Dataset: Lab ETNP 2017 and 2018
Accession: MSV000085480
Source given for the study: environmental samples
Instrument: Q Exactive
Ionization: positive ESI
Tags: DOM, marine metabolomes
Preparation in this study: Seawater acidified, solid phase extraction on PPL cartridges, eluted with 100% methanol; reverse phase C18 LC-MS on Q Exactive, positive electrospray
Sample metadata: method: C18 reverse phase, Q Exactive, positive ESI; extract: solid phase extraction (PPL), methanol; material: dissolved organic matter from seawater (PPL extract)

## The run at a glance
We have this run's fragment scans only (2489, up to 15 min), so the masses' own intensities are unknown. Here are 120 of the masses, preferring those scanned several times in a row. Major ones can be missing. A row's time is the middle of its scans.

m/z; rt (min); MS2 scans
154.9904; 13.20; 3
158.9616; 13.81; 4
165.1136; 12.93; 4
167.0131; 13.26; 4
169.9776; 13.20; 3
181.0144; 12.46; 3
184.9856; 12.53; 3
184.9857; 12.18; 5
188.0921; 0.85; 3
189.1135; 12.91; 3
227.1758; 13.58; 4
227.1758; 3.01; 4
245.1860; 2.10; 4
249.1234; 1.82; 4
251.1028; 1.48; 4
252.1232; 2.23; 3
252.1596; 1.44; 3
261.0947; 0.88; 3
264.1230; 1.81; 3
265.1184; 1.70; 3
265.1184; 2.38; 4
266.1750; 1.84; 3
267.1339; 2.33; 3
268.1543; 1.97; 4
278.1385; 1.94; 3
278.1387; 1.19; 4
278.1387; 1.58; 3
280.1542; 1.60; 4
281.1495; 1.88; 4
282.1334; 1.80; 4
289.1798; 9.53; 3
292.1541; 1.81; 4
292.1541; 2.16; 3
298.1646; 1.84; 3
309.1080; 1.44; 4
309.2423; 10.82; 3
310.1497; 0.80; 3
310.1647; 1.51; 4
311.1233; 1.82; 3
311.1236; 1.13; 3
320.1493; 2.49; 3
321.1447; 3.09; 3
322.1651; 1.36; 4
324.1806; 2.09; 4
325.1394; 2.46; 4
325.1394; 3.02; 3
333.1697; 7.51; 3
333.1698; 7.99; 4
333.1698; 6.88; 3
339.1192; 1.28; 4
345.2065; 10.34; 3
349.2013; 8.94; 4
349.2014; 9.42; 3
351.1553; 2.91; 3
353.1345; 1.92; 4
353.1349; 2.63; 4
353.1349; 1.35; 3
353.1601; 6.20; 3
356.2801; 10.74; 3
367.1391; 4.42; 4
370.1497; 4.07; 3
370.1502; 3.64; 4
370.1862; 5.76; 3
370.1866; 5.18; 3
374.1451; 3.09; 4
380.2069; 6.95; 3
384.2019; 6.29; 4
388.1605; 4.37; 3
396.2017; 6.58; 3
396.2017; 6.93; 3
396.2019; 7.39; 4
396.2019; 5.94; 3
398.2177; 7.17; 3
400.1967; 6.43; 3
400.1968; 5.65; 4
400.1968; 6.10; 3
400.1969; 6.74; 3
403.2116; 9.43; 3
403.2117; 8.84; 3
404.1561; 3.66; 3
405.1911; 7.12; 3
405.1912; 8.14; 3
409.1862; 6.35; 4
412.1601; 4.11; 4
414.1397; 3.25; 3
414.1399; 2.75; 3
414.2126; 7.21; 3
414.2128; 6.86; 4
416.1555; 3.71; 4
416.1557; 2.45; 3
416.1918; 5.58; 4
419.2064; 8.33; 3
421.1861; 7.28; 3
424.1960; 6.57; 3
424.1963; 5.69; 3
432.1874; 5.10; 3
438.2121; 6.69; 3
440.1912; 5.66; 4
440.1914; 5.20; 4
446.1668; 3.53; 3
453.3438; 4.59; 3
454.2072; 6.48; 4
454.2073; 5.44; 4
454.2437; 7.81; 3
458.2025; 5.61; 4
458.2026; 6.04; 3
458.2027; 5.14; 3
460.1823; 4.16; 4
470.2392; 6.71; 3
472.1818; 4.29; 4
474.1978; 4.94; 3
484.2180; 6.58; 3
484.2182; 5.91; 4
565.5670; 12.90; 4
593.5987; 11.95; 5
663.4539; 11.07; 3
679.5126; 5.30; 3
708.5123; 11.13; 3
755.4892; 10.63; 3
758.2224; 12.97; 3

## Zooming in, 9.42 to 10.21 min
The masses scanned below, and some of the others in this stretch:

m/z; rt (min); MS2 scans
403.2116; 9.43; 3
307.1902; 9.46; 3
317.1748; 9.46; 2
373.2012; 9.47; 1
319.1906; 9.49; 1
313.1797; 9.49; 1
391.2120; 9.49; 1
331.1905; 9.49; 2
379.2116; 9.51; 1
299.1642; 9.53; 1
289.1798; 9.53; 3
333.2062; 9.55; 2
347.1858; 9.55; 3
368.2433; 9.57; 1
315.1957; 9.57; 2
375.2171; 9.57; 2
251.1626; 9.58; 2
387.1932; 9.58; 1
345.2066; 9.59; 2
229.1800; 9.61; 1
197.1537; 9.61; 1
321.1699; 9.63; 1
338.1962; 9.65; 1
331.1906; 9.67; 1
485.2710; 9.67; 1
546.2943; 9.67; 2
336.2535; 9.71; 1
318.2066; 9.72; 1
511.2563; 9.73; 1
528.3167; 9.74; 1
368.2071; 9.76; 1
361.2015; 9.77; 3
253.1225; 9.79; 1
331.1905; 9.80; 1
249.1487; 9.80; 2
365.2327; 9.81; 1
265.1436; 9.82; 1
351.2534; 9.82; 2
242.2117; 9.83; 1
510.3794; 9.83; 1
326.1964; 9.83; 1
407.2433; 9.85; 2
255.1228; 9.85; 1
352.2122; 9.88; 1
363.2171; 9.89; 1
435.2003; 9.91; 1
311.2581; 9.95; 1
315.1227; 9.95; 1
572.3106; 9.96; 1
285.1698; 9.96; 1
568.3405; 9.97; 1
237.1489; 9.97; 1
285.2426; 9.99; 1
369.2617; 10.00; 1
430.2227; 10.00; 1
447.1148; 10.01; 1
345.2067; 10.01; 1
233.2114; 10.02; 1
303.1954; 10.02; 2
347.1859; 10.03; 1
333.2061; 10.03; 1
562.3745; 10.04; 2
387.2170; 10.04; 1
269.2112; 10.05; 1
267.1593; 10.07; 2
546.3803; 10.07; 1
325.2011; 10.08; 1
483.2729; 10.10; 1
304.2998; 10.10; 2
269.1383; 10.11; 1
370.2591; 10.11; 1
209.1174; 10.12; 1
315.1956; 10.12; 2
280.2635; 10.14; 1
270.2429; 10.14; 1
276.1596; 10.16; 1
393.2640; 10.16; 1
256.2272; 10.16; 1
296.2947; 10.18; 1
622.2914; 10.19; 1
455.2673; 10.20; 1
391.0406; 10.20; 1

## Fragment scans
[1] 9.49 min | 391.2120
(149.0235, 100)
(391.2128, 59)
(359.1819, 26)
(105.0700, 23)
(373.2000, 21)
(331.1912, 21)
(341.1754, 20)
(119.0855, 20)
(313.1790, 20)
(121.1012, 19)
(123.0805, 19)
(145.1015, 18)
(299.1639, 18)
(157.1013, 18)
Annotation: The ion is C22H31O6+.
Peaks: 391.2128 = C22H31O6+ precursor; 373.2000 = C22H29O5+ loss of H2O; 341.1754 = C21H25O4+; 331.1912 = C20H27O4+ loss of C2H4O2; 313.1790 = C20H25O3+ loss of C2H6O3; 299.1639 = C19H23O3+ loss of C3H8O3; 157.1013 = C12H13+; 149.0235 = C8H5O3+; 145.1015 = C11H13+; 123.0805 = C8H11O+; 121.1012 = C9H13+; 119.0855 = C9H11+; 105.0700 = C8H9+

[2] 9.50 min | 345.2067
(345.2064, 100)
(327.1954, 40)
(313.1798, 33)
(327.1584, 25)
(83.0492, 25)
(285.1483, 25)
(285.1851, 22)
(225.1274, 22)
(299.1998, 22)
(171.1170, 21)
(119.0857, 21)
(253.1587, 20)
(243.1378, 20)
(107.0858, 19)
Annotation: The ion is C21H29O4+.
Peaks: 345.2064 = C21H29O4+ precursor; 327.1954 = C21H27O3+ loss of H2O; 313.1798 = C20H25O3+ loss of CH4O; 299.1998 = C20H27O2+ loss of CH2O2; 285.1851 = C19H25O2+ loss of C2H4O2; 285.1483 = C18H21O3+ loss of C3H8O; 253.1587 = C18H21O+ loss of C3H8O3; 243.1378 = C16H19O2+ loss of C5H10O2; 225.1274 = C16H17O+ loss of C5H12O3; 171.1170 = C13H15+ loss of C8H14O4; 119.0857 = C9H11+; 107.0858 = C8H11+; 83.0492 = C5H7O+

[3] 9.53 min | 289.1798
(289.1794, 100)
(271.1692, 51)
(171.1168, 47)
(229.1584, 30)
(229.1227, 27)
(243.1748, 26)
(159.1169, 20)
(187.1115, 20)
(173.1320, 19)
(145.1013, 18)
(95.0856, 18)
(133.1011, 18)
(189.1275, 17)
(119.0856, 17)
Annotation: The ion is C18H25O3+.
Peaks: 289.1794 = C18H25O3+ precursor; 271.1692 = C18H23O2+ loss of H2O; 243.1748 = C17H23O+ loss of CH2O2; 229.1584 = C16H21O+ loss of C2H4O2; 229.1227 = C15H17O2+ loss of C3H8O; 189.1275 = C13H17O+ loss of C5H8O2; 187.1115 = C13H15O+ loss of C5H10O2; 173.1320 = C13H17+ loss of C5H8O3; 171.1168 = C13H15+ loss of C5H10O3; 159.1169 = C12H15+ loss of C6H10O3; 145.1013 = C11H13+ loss of C7H12O3; 133.1011 = C10H13+ loss of C8H12O3; 119.0856 = C9H11+ loss of C9H14O3; 95.0856 = C7H11+ loss of C11H14O3

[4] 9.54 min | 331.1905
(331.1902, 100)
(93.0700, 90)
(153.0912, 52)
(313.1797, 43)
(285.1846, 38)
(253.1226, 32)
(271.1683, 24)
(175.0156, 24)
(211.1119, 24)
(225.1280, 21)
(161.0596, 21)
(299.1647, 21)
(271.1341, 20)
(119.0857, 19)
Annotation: The ion is C20H27O4+.
Peaks: 331.1902 = C20H27O4+ precursor; 313.1797 = C20H25O3+ loss of H2O; 299.1647 = C19H23O3+ loss of CH4O; 285.1846 = C19H25O2+ loss of CH2O2; 271.1683 = C18H23O2+ loss of C2H4O2; 271.1341 = C17H19O3+ loss of C3H8O; 253.1226 = C17H17O2+; 225.1280 = C16H17O+ loss of C4H10O3; 211.1119 = C15H15O+ loss of C5H12O3; 161.0596 = C10H9O2+ loss of C10H18O2; 153.0912 = C9H13O2+ loss of C11H14O2; 119.0857 = C9H11+; 93.0700 = C7H9+

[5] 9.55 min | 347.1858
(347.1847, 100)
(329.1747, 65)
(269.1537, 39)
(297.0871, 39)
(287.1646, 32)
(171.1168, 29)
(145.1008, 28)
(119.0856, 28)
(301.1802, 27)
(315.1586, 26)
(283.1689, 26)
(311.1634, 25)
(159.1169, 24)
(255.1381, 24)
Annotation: The ion is C20H27O5+.
Peaks: 347.1847 = C20H27O5+ precursor; 329.1747 = C20H25O4+ loss of H2O; 315.1586 = C19H23O4+ loss of CH4O; 311.1634 = C20H23O3+ loss of 2 H2O; 301.1802 = C19H25O3+ loss of CH2O2; 287.1646 = C18H23O3+ loss of C2H4O2; 283.1689 = C19H23O2+ loss of CH2O2 + H2O; 269.1537 = C18H21O2+ loss of C2H6O3; 255.1381 = C17H19O2+ loss of C3H8O3; 171.1168 = C13H15+ loss of C7H12O5; 159.1169 = C12H15+ loss of C8H12O5; 145.1008 = C11H13+; 119.0856 = C9H11+

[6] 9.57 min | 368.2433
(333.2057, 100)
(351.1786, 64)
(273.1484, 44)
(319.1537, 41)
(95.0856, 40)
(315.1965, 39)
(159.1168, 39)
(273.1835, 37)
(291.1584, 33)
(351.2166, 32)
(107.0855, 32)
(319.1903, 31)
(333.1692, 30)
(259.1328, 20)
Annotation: Likely formula C20H30O5 ([M+NH4]+, ion C20H34NO5+).
Peaks: 351.2166 = C20H31O5+ loss of NH3; 333.2057 = C20H29O4+ loss of H2O + NH3; 319.1903 = C19H27O4+; 315.1965 = C20H27O3+ loss of 2 H2O + NH3; 291.1584 = C17H23O4+; 273.1484 = C17H21O3+; 159.1168 = C12H15+; 107.0855 = C8H11+; 95.0856 = C7H11+

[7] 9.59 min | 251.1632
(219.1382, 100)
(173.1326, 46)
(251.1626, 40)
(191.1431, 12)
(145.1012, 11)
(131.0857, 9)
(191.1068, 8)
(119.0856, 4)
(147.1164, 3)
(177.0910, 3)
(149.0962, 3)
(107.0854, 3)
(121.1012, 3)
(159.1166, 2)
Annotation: Formula only (level 4): C15H22O3, [M+H]+.
Peaks: 251.1626 = C15H23O3+ precursor; 219.1382 = C14H19O2+ loss of CH4O; 191.1431 = C13H19O+ loss of C2H4O2; 191.1068 = C12H15O2+ loss of C3H8O; 173.1326 = C13H17+ loss of C2H6O3; 145.1012 = C11H13+ loss of C4H10O3; 131.0857 = C10H11+ loss of C5H12O3

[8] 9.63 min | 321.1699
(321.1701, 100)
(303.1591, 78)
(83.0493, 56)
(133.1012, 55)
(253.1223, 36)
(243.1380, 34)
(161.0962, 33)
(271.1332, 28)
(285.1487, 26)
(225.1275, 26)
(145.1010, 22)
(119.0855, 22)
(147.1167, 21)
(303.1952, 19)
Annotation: The ion is C18H25O5+.
Peaks: 321.1701 = C18H25O5+ precursor; 303.1591 = C18H23O4+ loss of H2O; 285.1487 = C18H21O3+ loss of 2 H2O; 271.1332 = C17H19O3+; 253.1223 = C17H17O2+; 243.1380 = C16H19O2+ loss of C2H6O3; 225.1275 = C16H17O+; 161.0962 = C11H13O+ loss of C7H12O4; 147.1167 = C11H15+ loss of C7H10O5; 145.1010 = C11H13+ loss of C7H12O5; 133.1012 = C10H13+ loss of C8H12O5; 119.0855 = C9H11+; 83.0493 = C5H7O+

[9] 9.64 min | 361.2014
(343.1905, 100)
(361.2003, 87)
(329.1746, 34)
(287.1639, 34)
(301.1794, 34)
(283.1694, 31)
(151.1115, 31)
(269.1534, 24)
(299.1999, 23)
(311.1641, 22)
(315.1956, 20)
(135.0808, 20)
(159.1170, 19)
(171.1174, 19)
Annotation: The ion is C21H29O5+.
Peaks: 361.2003 = C21H29O5+ precursor; 343.1905 = C21H27O4+ loss of H2O; 329.1746 = C20H25O4+ loss of CH4O; 315.1956 = C20H27O3+ loss of CH2O2; 311.1641 = C20H23O3+; 301.1794 = C19H25O3+ loss of C2H4O2; 299.1999 = C20H27O2+ loss of CH2O3; 287.1639 = C18H23O3+ loss of C3H6O2; 283.1694 = C19H23O2+ loss of C2H6O3; 269.1534 = C18H21O2+ loss of C3H8O3; 171.1174 = C13H15+ loss of C8H14O5; 159.1170 = C12H15+; 151.1115 = C10H15O+; 135.0808 = C9H11O+

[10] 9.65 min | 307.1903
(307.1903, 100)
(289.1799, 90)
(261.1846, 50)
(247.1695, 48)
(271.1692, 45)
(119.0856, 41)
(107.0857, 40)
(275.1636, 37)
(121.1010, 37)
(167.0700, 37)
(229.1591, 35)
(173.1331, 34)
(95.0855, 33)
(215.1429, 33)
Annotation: The ion is C18H27O4+.
Peaks: 307.1903 = C18H27O4+ precursor; 289.1799 = C18H25O3+ loss of H2O; 275.1636 = C17H23O3+ loss of CH4O; 271.1692 = C18H23O2+ loss of 2 H2O; 261.1846 = C17H25O2+ loss of CH2O2; 247.1695 = C16H23O2+ loss of C2H4O2; 229.1591 = C16H21O+ loss of C2H6O3; 215.1429 = C15H19O+ loss of C3H8O3; 173.1331 = C13H17+ loss of C5H10O4; 167.0700 = C9H11O3+ loss of C9H16O; 121.1010 = C9H13+ loss of C9H14O4; 119.0856 = C9H11+ loss of C9H16O4; 107.0857 = C8H11+; 95.0855 = C7H11+

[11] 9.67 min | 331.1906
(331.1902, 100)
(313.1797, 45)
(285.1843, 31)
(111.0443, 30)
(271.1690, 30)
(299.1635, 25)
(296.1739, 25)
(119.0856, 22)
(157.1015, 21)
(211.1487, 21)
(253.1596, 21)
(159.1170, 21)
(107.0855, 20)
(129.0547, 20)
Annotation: The ion is C20H27O4+.
Peaks: 331.1902 = C20H27O4+ precursor; 313.1797 = C20H25O3+ loss of H2O; 299.1635 = C19H23O3+ loss of CH4O; 285.1843 = C19H25O2+ loss of CH2O2; 271.1690 = C18H23O2+ loss of C2H4O2; 253.1596 = C18H21O+ loss of C2H6O3; 211.1487 = C16H19+ loss of C4H8O4; 159.1170 = C12H15+ loss of C8H12O4; 157.1015 = C12H13+ loss of C8H14O4; 129.0547 = C6H9O3+; 119.0856 = C9H11+; 111.0443 = C6H7O2+; 107.0855 = C8H11+

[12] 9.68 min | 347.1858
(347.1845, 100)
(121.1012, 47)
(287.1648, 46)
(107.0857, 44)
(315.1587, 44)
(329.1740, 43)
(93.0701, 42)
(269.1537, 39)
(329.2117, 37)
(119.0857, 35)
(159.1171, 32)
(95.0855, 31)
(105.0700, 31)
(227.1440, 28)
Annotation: The ion is C20H27O5+.
Peaks: 347.1845 = C20H27O5+ precursor; 329.1740 = C20H25O4+ loss of H2O; 315.1587 = C19H23O4+ loss of CH4O; 287.1648 = C18H23O3+ loss of C2H4O2; 269.1537 = C18H21O2+ loss of C2H6O3; 227.1440 = C16H19O+ loss of C4H8O4; 159.1171 = C12H15+ loss of C8H12O5; 121.1012 = C9H13+; 119.0857 = C9H11+; 107.0857 = C8H11+; 105.0700 = C8H9+; 95.0855 = C7H11+; 93.0701 = C7H9+

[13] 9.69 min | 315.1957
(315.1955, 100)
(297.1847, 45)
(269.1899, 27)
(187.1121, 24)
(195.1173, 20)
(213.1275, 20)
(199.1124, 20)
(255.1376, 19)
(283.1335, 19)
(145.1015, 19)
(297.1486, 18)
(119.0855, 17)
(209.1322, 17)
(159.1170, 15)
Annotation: The ion is C20H27O3+.
Peaks: 315.1955 = C20H27O3+ precursor; 297.1847 = C20H25O2+ loss of H2O; 269.1899 = C19H25O+ loss of CH2O2; 255.1376 = C17H19O2+ loss of C3H8O; 213.1275 = C15H17O+ loss of C5H10O2; 209.1322 = C16H17+ loss of C4H10O3; 199.1124 = C14H15O+ loss of C6H12O2; 195.1173 = C15H15+ loss of C5H12O3; 187.1121 = C13H15O+ loss of C7H12O2; 159.1170 = C12H15+ loss of C8H12O3; 145.1015 = C11H13+ loss of C9H14O3; 119.0855 = C9H11+ loss of C11H16O3

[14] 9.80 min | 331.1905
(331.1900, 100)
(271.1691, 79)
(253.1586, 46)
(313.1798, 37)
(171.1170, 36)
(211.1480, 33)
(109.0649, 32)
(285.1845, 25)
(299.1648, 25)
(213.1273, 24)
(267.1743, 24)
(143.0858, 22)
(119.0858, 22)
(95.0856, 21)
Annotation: The ion is C20H27O4+.
Peaks: 331.1900 = C20H27O4+ precursor; 313.1798 = C20H25O3+ loss of H2O; 299.1648 = C19H23O3+ loss of CH4O; 285.1845 = C19H25O2+ loss of CH2O2; 271.1691 = C18H23O2+ loss of C2H4O2; 267.1743 = C19H23O+ loss of CH2O2 + H2O; 253.1586 = C18H21O+ loss of C2H6O3; 213.1273 = C15H17O+ loss of C5H10O3; 211.1480 = C16H19+ loss of C4H8O4; 171.1170 = C13H15+ loss of C7H12O4; 143.0858 = C11H11+ loss of C9H16O4; 119.0858 = C9H11+; 109.0649 = C7H9O+; 95.0856 = C7H11+

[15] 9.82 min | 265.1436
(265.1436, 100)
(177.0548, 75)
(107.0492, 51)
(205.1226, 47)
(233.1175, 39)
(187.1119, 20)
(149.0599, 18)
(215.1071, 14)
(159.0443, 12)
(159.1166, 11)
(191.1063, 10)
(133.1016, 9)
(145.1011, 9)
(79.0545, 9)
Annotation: The ion is C15H21O4+.
Peaks: 265.1436 = C15H21O4+ precursor; 233.1175 = C14H17O3+ loss of CH4O; 215.1071 = C14H15O2+; 205.1226 = C13H17O2+ loss of C2H4O2; 191.1063 = C12H15O2+ loss of C3H6O2; 187.1119 = C13H15O+ loss of C2H6O3; 177.0548 = C10H9O3+ loss of C5H12O; 159.1166 = C12H15+ loss of C3H6O4; 149.0599 = C9H9O2+ loss of C6H12O2; 145.1011 = C11H13+ loss of C4H8O4; 133.1016 = C10H13+ loss of C5H8O4; 107.0492 = C7H7O+ loss of C8H14O3; 79.0545 = C6H7+ loss of C9H14O4

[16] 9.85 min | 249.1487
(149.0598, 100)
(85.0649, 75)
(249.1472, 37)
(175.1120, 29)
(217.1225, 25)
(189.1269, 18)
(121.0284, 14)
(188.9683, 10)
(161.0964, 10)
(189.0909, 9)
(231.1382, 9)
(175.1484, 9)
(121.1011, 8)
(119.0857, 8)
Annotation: The ion is C15H21O3+.
Peaks: 249.1472 = C15H21O3+ precursor; 231.1382 = C15H19O2+ loss of H2O; 217.1225 = C14H17O2+ loss of CH4O; 189.1269 = C13H17O+ loss of C2H4O2; 189.0909 = C12H13O2+ loss of C3H8O; 175.1484 = C13H19+ loss of C2H2O3; 175.1120 = C12H15O+ loss of C3H6O2; 161.0964 = C11H13O+ loss of C4H8O2; 149.0598 = C9H9O2+ loss of C6H12O; 121.1011 = C9H13+ loss of C6H8O3; 121.0284 = C7H5O2+ loss of C8H16O; 119.0857 = C9H11+ loss of C6H10O3; 85.0649 = C5H9O+ loss of C10H12O2

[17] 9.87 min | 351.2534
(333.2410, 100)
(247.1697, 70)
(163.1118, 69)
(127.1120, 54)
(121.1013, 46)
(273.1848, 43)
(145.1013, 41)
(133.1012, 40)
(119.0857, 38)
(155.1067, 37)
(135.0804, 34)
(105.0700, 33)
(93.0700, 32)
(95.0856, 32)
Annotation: The ion is C21H35O4+.
Peaks: 333.2410 = C21H33O3+ loss of H2O; 273.1848 = C18H25O2+; 247.1697 = C16H23O2+ loss of C5H12O2; 163.1118 = C11H15O+ loss of C10H20O3; 155.1067 = C9H15O2+ loss of C12H20O2; 145.1013 = C11H13+; 135.0804 = C9H11O+; 133.1012 = C10H13+; 127.1120 = C8H15O+; 121.1013 = C9H13+; 119.0857 = C9H11+; 105.0700 = C8H9+; 95.0856 = C7H11+; 93.0700 = C7H9+

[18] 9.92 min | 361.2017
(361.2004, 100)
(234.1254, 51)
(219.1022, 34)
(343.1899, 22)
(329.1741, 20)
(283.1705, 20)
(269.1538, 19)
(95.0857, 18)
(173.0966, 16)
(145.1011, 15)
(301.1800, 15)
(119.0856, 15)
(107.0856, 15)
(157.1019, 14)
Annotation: The ion is C21H29O5+.
Peaks: 361.2004 = C21H29O5+ precursor; 343.1899 = C21H27O4+ loss of H2O; 329.1741 = C20H25O4+ loss of CH4O; 301.1800 = C19H25O3+ loss of C2H4O2; 283.1705 = C19H23O2+ loss of C2H6O3; 269.1538 = C18H21O2+ loss of C3H8O3; 234.1254 = C14H18O3+•; 219.1022 = C13H15O3+ loss of C8H14O2; 173.0966 = C12H13O+ loss of C9H16O4; 157.1019 = C12H13+; 145.1011 = C11H13+; 119.0856 = C9H11+; 107.0856 = C8H11+; 95.0857 = C7H11+

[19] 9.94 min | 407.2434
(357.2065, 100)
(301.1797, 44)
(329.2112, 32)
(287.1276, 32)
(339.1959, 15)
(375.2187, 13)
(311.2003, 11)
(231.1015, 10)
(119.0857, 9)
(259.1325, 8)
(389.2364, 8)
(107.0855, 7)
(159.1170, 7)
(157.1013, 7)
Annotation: Likely formula C23H34O6 ([M+H]+, ion C23H35O6+).
Peaks: 357.2065 = C22H29O4+; 339.1959 = C22H27O3+; 329.2112 = C21H29O3+ loss of C2H6O3; 311.2003 = C21H27O2+; 301.1797 = C19H25O3+ loss of C4H10O3; 259.1325 = C16H19O3+ loss of C7H16O3; 231.1015 = C14H15O3+ loss of C9H20O3; 159.1170 = C12H15+; 157.1013 = C12H13+; 119.0857 = C9H11+; 107.0855 = C8H11+

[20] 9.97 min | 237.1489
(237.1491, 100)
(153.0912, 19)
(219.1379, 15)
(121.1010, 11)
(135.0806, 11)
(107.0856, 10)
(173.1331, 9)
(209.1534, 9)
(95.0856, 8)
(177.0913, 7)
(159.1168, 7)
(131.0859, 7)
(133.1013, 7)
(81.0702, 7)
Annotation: The ion is C14H21O3+.
Peaks: 237.1491 = C14H21O3+ precursor; 219.1379 = C14H19O2+ loss of H2O; 209.1534 = C13H21O2+ loss of CO; 177.0913 = C11H13O2+ loss of C3H8O; 173.1331 = C13H17+ loss of CH2O2 + H2O; 159.1168 = C12H15+ loss of C2H6O3; 153.0912 = C9H13O2+ loss of C5H8O; 135.0806 = C9H11O+ loss of C5H10O2; 133.1013 = C10H13+ loss of C4H8O3; 131.0859 = C10H11+ loss of C4H10O3; 121.1010 = C9H13+ loss of C5H8O3; 107.0856 = C8H11+ loss of C6H10O3; 95.0856 = C7H11+ loss of C7H10O3; 81.0702 = C6H9+ loss of C8H12O3

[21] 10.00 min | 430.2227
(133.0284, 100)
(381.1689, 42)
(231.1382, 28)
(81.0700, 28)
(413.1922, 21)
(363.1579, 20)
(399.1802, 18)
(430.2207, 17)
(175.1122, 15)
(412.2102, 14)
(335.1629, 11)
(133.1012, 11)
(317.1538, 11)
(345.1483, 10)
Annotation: Ion formula probably C24H32NO6+.
Peaks: 430.2207 = C24H32NO6+ precursor; 412.2102 = C24H30NO5+ loss of H2O; 399.1802 = C23H27O6+ loss of CH5N; 381.1689 = C23H25O5+; 363.1579 = C23H23O4+; 345.1483 = C23H21O3+; 335.1629 = C22H23O3+; 317.1538 = C22H21O2+; 231.1382 = C15H19O2+ loss of C9H13NO4; 175.1122 = C12H15O+; 133.1012 = C10H13+; 133.0284 = C8H5O2+; 81.0700 = C6H9+

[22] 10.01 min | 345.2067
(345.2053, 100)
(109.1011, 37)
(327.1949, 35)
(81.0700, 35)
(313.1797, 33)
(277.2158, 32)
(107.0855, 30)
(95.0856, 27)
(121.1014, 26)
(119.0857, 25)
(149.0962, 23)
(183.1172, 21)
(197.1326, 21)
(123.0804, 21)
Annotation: The ion is C21H29O4+.
Peaks: 345.2053 = C21H29O4+ precursor; 327.1949 = C21H27O3+ loss of H2O; 313.1797 = C20H25O3+ loss of CH4O; 197.1326 = C15H17+ loss of C6H12O4; 183.1172 = C14H15+ loss of C7H14O4; 149.0962 = C10H13O+ loss of C11H16O3; 123.0804 = C8H11O+; 121.1014 = C9H13+; 119.0857 = C9H11+; 109.1011 = C8H13+; 107.0855 = C8H11+; 95.0856 = C7H11+; 81.0700 = C6H9+

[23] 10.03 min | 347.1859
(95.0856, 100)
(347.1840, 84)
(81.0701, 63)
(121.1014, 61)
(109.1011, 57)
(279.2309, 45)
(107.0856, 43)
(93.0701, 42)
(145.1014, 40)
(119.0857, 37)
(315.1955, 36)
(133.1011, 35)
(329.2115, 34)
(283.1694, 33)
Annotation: The ion is C20H27O5+.
Peaks: 347.1840 = C20H27O5+ precursor; 283.1694 = C19H23O2+ loss of CH2O2 + H2O; 145.1014 = C11H13+; 133.1011 = C10H13+; 121.1014 = C9H13+; 119.0857 = C9H11+; 109.1011 = C8H13+; 107.0856 = C8H11+; 95.0856 = C7H11+; 93.0701 = C7H9+; 81.0701 = C6H9+

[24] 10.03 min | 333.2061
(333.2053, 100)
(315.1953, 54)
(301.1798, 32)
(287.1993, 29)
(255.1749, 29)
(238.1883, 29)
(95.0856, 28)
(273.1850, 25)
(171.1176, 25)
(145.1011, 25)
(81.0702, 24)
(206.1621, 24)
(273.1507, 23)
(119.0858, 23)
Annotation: The ion is C20H29O4+.
Peaks: 333.2053 = C20H29O4+ precursor; 315.1953 = C20H27O3+ loss of H2O; 301.1798 = C19H25O3+ loss of CH4O; 273.1850 = C18H25O2+ loss of C2H4O2; 255.1749 = C18H23O+ loss of C2H6O3; 171.1176 = C13H15+ loss of C7H14O4; 145.1011 = C11H13+ loss of C9H16O4; 119.0858 = C9H11+; 95.0856 = C7H11+; 81.0702 = C6H9+

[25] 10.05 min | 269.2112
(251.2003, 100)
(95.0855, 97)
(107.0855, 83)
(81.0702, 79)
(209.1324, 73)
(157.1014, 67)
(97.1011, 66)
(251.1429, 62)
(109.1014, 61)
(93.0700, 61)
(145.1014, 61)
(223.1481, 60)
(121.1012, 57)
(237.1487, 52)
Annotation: The ion is C16H29O3+.
Peaks: 251.2003 = C16H27O2+ loss of H2O; 145.1014 = C11H13+; 121.1012 = C9H13+ loss of C7H16O3; 109.1014 = C8H13+ loss of C8H16O3; 107.0855 = C8H11+ loss of C8H18O3; 97.1011 = C7H13+ loss of C9H16O3; 95.0855 = C7H11+ loss of C9H18O3; 93.0700 = C7H9+ loss of C9H20O3; 81.0702 = C6H9+ loss of C10H20O3

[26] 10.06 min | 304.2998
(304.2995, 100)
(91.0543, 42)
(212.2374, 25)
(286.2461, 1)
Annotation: [M]+ of C21H38N: Benzododecinium, CCCCCCCCCCCC[N+](C)(C)Cc1ccccc1, or an isomer much like it. Likely class: Benzene and substituted derivatives.
Peaks: 304.2995 = C21H38N+ precursor; 212.2374 = C14H30N+ loss of C7H8; 91.0543 = C7H7+

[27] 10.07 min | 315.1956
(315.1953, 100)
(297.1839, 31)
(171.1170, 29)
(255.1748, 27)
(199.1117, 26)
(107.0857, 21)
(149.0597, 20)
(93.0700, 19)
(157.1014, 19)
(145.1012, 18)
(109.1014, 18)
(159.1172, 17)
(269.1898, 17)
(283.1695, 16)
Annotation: The ion is C20H27O3+.
Peaks: 315.1953 = C20H27O3+ precursor; 297.1839 = C20H25O2+ loss of H2O; 283.1695 = C19H23O2+ loss of CH4O; 269.1898 = C19H25O+ loss of CH2O2; 255.1748 = C18H23O+ loss of C2H4O2; 199.1117 = C14H15O+ loss of C6H12O2; 171.1170 = C13H15+ loss of C7H12O3; 159.1172 = C12H15+ loss of C8H12O3; 157.1014 = C12H13+ loss of C8H14O3; 149.0597 = C9H9O2+ loss of C11H18O; 145.1012 = C11H13+ loss of C9H14O3; 109.1014 = C8H13+; 107.0857 = C8H11+; 93.0700 = C7H9+

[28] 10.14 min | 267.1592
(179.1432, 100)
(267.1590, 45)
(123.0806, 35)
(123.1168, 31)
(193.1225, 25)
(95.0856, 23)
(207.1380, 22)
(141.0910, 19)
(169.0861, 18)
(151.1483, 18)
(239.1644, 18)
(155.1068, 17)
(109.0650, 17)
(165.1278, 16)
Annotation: The ion is C15H23O4+.
Peaks: 267.1590 = C15H23O4+ precursor; 239.1644 = C14H23O3+ loss of CO; 207.1380 = C13H19O2+ loss of C2H4O2; 193.1225 = C12H17O2+ loss of C3H6O2; 179.1432 = C12H19O+ loss of C3H4O3; 169.0861 = C9H13O3+ loss of C6H10O; 165.1278 = C11H17O+ loss of C4H6O3; 155.1068 = C9H15O2+ loss of C6H8O2; 151.1483 = C11H19+ loss of C4H4O4; 141.0910 = C8H13O2+ loss of C7H10O2; 123.1168 = C9H15+ loss of C6H8O4; 123.0806 = C8H11O+ loss of C7H12O3; 109.0650 = C7H9O+ loss of C8H14O3; 95.0856 = C7H11+ loss of C8H12O4

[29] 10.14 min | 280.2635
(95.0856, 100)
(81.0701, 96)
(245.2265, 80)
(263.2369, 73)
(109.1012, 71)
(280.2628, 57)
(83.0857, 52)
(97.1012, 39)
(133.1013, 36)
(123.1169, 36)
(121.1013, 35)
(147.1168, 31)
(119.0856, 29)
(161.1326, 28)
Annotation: The ion is C18H34NO+. Likely class: Fatty Acyls.
Peaks: 280.2628 = C18H34NO+ precursor; 263.2369 = C18H31O+ loss of NH3; 245.2265 = C18H29+ loss of H2O + NH3; 147.1168 = C11H15+; 133.1013 = C10H13+; 123.1169 = C9H15+ loss of C9H19NO; 121.1013 = C9H13+ loss of C9H21NO; 119.0856 = C9H11+; 109.1012 = C8H13+ loss of C10H21NO; 97.1012 = C7H13+ loss of C11H21NO; 95.0856 = C7H11+ loss of C11H23NO; 83.0857 = C6H11+ loss of C12H23NO; 81.0701 = C6H9+ loss of C12H25NO

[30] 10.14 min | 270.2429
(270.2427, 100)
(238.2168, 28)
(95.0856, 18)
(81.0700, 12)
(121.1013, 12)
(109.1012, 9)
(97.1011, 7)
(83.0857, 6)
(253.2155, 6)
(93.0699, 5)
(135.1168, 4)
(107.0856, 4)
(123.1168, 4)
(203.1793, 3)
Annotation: Likely formula C16H31NO2 ([M+H]+, ion C16H32NO2+).
Ranked candidates for C16H31NO2 [M+H]+: COC(=O)CCCCCCCC=CCCCCCN (in silico): 0.11; not listed: 0.89
Peaks: 270.2427 = C16H32NO2+ precursor; 253.2155 = C16H29O2+ loss of NH3; 238.2168 = C15H28NO+ loss of CH4O; 203.1793 = C15H23+; 135.1168 = C10H15+; 123.1168 = C9H15+ loss of C7H17NO2; 121.1013 = C9H13+; 109.1012 = C8H13+ loss of C8H19NO2; 107.0856 = C8H11+; 97.1011 = C7H13+ loss of C9H19NO2; 95.0856 = C7H11+ loss of C9H21NO2; 93.0699 = C7H9+; 83.0857 = C6H11+ loss of C10H21NO2; 81.0700 = C6H9+ loss of C10H23NO2

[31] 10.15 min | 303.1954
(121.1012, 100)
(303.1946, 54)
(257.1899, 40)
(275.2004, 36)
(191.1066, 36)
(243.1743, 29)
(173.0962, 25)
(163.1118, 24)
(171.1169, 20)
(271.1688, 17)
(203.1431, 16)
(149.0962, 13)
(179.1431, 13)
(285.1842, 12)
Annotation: The ion is C19H27O3+.
Peaks: 303.1946 = C19H27O3+ precursor; 285.1842 = C19H25O2+ loss of H2O; 275.2004 = C18H27O2+ loss of CO; 271.1688 = C18H23O2+ loss of CH4O; 257.1899 = C18H25O+ loss of CH2O2; 243.1743 = C17H23O+ loss of C2H4O2; 203.1431 = C14H19O+ loss of C5H8O2; 191.1066 = C12H15O2+ loss of C7H12O; 179.1431 = C12H19O+ loss of C7H8O2; 173.0962 = C12H13O+ loss of C7H14O2; 171.1169 = C13H15+ loss of C6H12O3; 163.1118 = C11H15O+ loss of C8H12O2; 149.0962 = C10H13O+ loss of C9H14O2; 121.1012 = C9H13+ loss of C10H14O3

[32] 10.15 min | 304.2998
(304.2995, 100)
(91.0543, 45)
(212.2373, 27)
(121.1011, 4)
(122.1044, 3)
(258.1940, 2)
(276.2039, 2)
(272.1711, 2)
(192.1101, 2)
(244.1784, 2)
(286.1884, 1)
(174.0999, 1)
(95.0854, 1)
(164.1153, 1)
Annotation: [M]+ of C21H38N: Benzododecinium, CCCCCCCCCCCC[N+](C)(C)Cc1ccccc1, or an isomer much like it. Likely class: Benzene and substituted derivatives.
Peaks: 304.2995 = C21H38N+ precursor; 212.2373 = C14H30N+ loss of C7H8; 121.1011 = C9H13+ loss of C12H25N; 91.0543 = C7H7+

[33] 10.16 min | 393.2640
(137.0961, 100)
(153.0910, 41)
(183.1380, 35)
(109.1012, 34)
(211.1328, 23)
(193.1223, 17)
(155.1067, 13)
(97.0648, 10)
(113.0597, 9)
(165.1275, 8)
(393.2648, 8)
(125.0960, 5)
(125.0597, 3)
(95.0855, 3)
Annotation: The ion is C23H37O5+.
Peaks: 393.2648 = C23H37O5+ precursor; 211.1328 = C12H19O3+ loss of C11H18O2; 193.1223 = C12H17O2+; 183.1380 = C11H19O2+; 165.1275 = C11H17O+; 155.1067 = C9H15O2+; 153.0910 = C9H13O2+; 137.0961 = C9H13O+; 125.0960 = C8H13O+; 113.0597 = C6H9O2+; 109.1012 = C8H13+; 97.0648 = C6H9O+

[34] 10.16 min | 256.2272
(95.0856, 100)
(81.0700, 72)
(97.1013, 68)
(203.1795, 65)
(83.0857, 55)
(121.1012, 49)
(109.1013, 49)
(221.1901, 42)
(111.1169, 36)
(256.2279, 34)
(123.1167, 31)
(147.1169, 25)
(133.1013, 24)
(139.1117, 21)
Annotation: The ion is C15H30NO2+.
Peaks: 256.2279 = C15H30NO2+ precursor; 221.1901 = C15H25O+ loss of H2O + NH3; 203.1795 = C15H23+ loss of 2 H2O + NH3; 139.1117 = C9H15O+ loss of C6H15NO; 133.1013 = C10H13+; 123.1167 = C9H15+ loss of C6H15NO2; 121.1012 = C9H13+; 111.1169 = C8H15+ loss of C7H15NO2; 109.1013 = C8H13+ loss of C7H17NO2; 97.1013 = C7H13+ loss of C8H17NO2; 95.0856 = C7H11+ loss of C8H19NO2; 83.0857 = C6H11+ loss of C9H19NO2; 81.0700 = C6H9+ loss of C9H21NO2

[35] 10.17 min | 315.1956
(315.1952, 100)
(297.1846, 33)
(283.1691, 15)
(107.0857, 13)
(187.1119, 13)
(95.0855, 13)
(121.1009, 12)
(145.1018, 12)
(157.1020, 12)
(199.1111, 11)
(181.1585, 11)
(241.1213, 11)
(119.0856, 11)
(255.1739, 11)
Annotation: The ion is C20H27O3+.
Peaks: 315.1952 = C20H27O3+ precursor; 297.1846 = C20H25O2+ loss of H2O; 283.1691 = C19H23O2+ loss of CH4O; 255.1739 = C18H23O+ loss of C2H4O2; 241.1213 = C16H17O2+ loss of C4H10O; 199.1111 = C14H15O+ loss of C6H12O2; 187.1119 = C13H15O+ loss of C7H12O2; 181.1585 = C12H21O+ loss of C8H6O2; 157.1020 = C12H13+ loss of C8H14O3; 145.1018 = C11H13+ loss of C9H14O3; 121.1009 = C9H13+ loss of C11H14O3; 119.0856 = C9H11+ loss of C11H16O3; 107.0857 = C8H11+; 95.0855 = C7H11+

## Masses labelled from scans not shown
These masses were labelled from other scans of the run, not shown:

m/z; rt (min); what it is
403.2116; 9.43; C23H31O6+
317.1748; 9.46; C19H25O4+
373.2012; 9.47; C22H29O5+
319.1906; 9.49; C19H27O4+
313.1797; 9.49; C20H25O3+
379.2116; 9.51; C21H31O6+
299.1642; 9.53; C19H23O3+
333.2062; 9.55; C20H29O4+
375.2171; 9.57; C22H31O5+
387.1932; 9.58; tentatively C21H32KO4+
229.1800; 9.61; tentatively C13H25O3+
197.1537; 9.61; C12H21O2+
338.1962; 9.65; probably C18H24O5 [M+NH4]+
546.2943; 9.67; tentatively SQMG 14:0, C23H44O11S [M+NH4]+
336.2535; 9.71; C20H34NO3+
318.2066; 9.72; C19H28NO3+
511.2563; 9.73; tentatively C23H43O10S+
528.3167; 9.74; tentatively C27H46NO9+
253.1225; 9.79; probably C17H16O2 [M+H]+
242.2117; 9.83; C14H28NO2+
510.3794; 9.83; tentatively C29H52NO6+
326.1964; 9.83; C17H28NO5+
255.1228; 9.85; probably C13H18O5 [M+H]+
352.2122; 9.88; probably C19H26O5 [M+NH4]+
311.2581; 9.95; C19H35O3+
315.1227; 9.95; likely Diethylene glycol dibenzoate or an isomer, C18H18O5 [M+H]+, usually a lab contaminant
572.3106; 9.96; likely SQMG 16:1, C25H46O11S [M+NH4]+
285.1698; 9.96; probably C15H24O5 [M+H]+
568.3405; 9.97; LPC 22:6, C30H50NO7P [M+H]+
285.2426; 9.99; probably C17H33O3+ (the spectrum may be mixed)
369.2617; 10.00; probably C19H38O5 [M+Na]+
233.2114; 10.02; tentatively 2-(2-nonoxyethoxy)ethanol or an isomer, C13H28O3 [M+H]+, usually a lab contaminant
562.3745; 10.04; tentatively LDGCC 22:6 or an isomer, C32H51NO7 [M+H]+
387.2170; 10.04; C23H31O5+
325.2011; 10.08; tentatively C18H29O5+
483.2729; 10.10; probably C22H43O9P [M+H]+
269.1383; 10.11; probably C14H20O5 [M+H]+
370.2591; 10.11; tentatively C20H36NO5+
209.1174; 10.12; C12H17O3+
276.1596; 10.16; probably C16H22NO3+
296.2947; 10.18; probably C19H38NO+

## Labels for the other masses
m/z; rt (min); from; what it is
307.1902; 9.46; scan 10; C18H27O4+
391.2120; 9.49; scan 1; C22H31O6+
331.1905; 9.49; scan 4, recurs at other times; C20H27O4+ (perhaps background, or a peak's tail)
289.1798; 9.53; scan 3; C18H25O3+
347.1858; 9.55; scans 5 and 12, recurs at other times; C20H27O5+ (perhaps background, or a peak's tail)
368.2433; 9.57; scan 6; probably C20H30O5 [M+NH4]+
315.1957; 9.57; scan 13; C20H27O3+
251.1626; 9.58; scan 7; probably C15H22O3 [M+H]+
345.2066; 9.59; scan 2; C21H29O4+
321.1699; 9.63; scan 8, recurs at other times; C18H25O5+ (perhaps background, or a peak's tail)
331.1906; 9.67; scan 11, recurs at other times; C20H27O4+ (perhaps background, or a peak's tail)
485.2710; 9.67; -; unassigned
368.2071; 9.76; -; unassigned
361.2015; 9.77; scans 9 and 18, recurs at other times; C21H29O5+ (perhaps background, or a peak's tail)
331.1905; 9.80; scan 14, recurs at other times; C20H27O4+ (perhaps background, or a peak's tail)
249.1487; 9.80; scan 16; C15H21O3+
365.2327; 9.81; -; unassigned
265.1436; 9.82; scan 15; C15H21O4+
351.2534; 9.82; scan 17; C21H35O4+
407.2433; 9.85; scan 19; probably C23H34O6 [M+H]+
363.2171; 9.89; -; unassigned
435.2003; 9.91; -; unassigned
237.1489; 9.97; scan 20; C14H21O3+
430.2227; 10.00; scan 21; tentatively C24H32NO6+
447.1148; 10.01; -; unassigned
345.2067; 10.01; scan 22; C21H29O4+
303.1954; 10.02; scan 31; C19H27O3+
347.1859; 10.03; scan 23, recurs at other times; C20H27O5+ (perhaps background, or a peak's tail)
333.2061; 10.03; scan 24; C20H29O4+
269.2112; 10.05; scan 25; C16H29O3+
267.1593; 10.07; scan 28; C15H23O4+
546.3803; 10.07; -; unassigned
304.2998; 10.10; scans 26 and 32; Benzododecinium or an isomer, C21H38N [M]+, usually a lab contaminant
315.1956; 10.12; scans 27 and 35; C20H27O3+
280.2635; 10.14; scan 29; C18H34NO+
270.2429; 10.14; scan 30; probably C16H31NO2 [M+H]+
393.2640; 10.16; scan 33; C23H37O5+
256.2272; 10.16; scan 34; C15H30NO2+
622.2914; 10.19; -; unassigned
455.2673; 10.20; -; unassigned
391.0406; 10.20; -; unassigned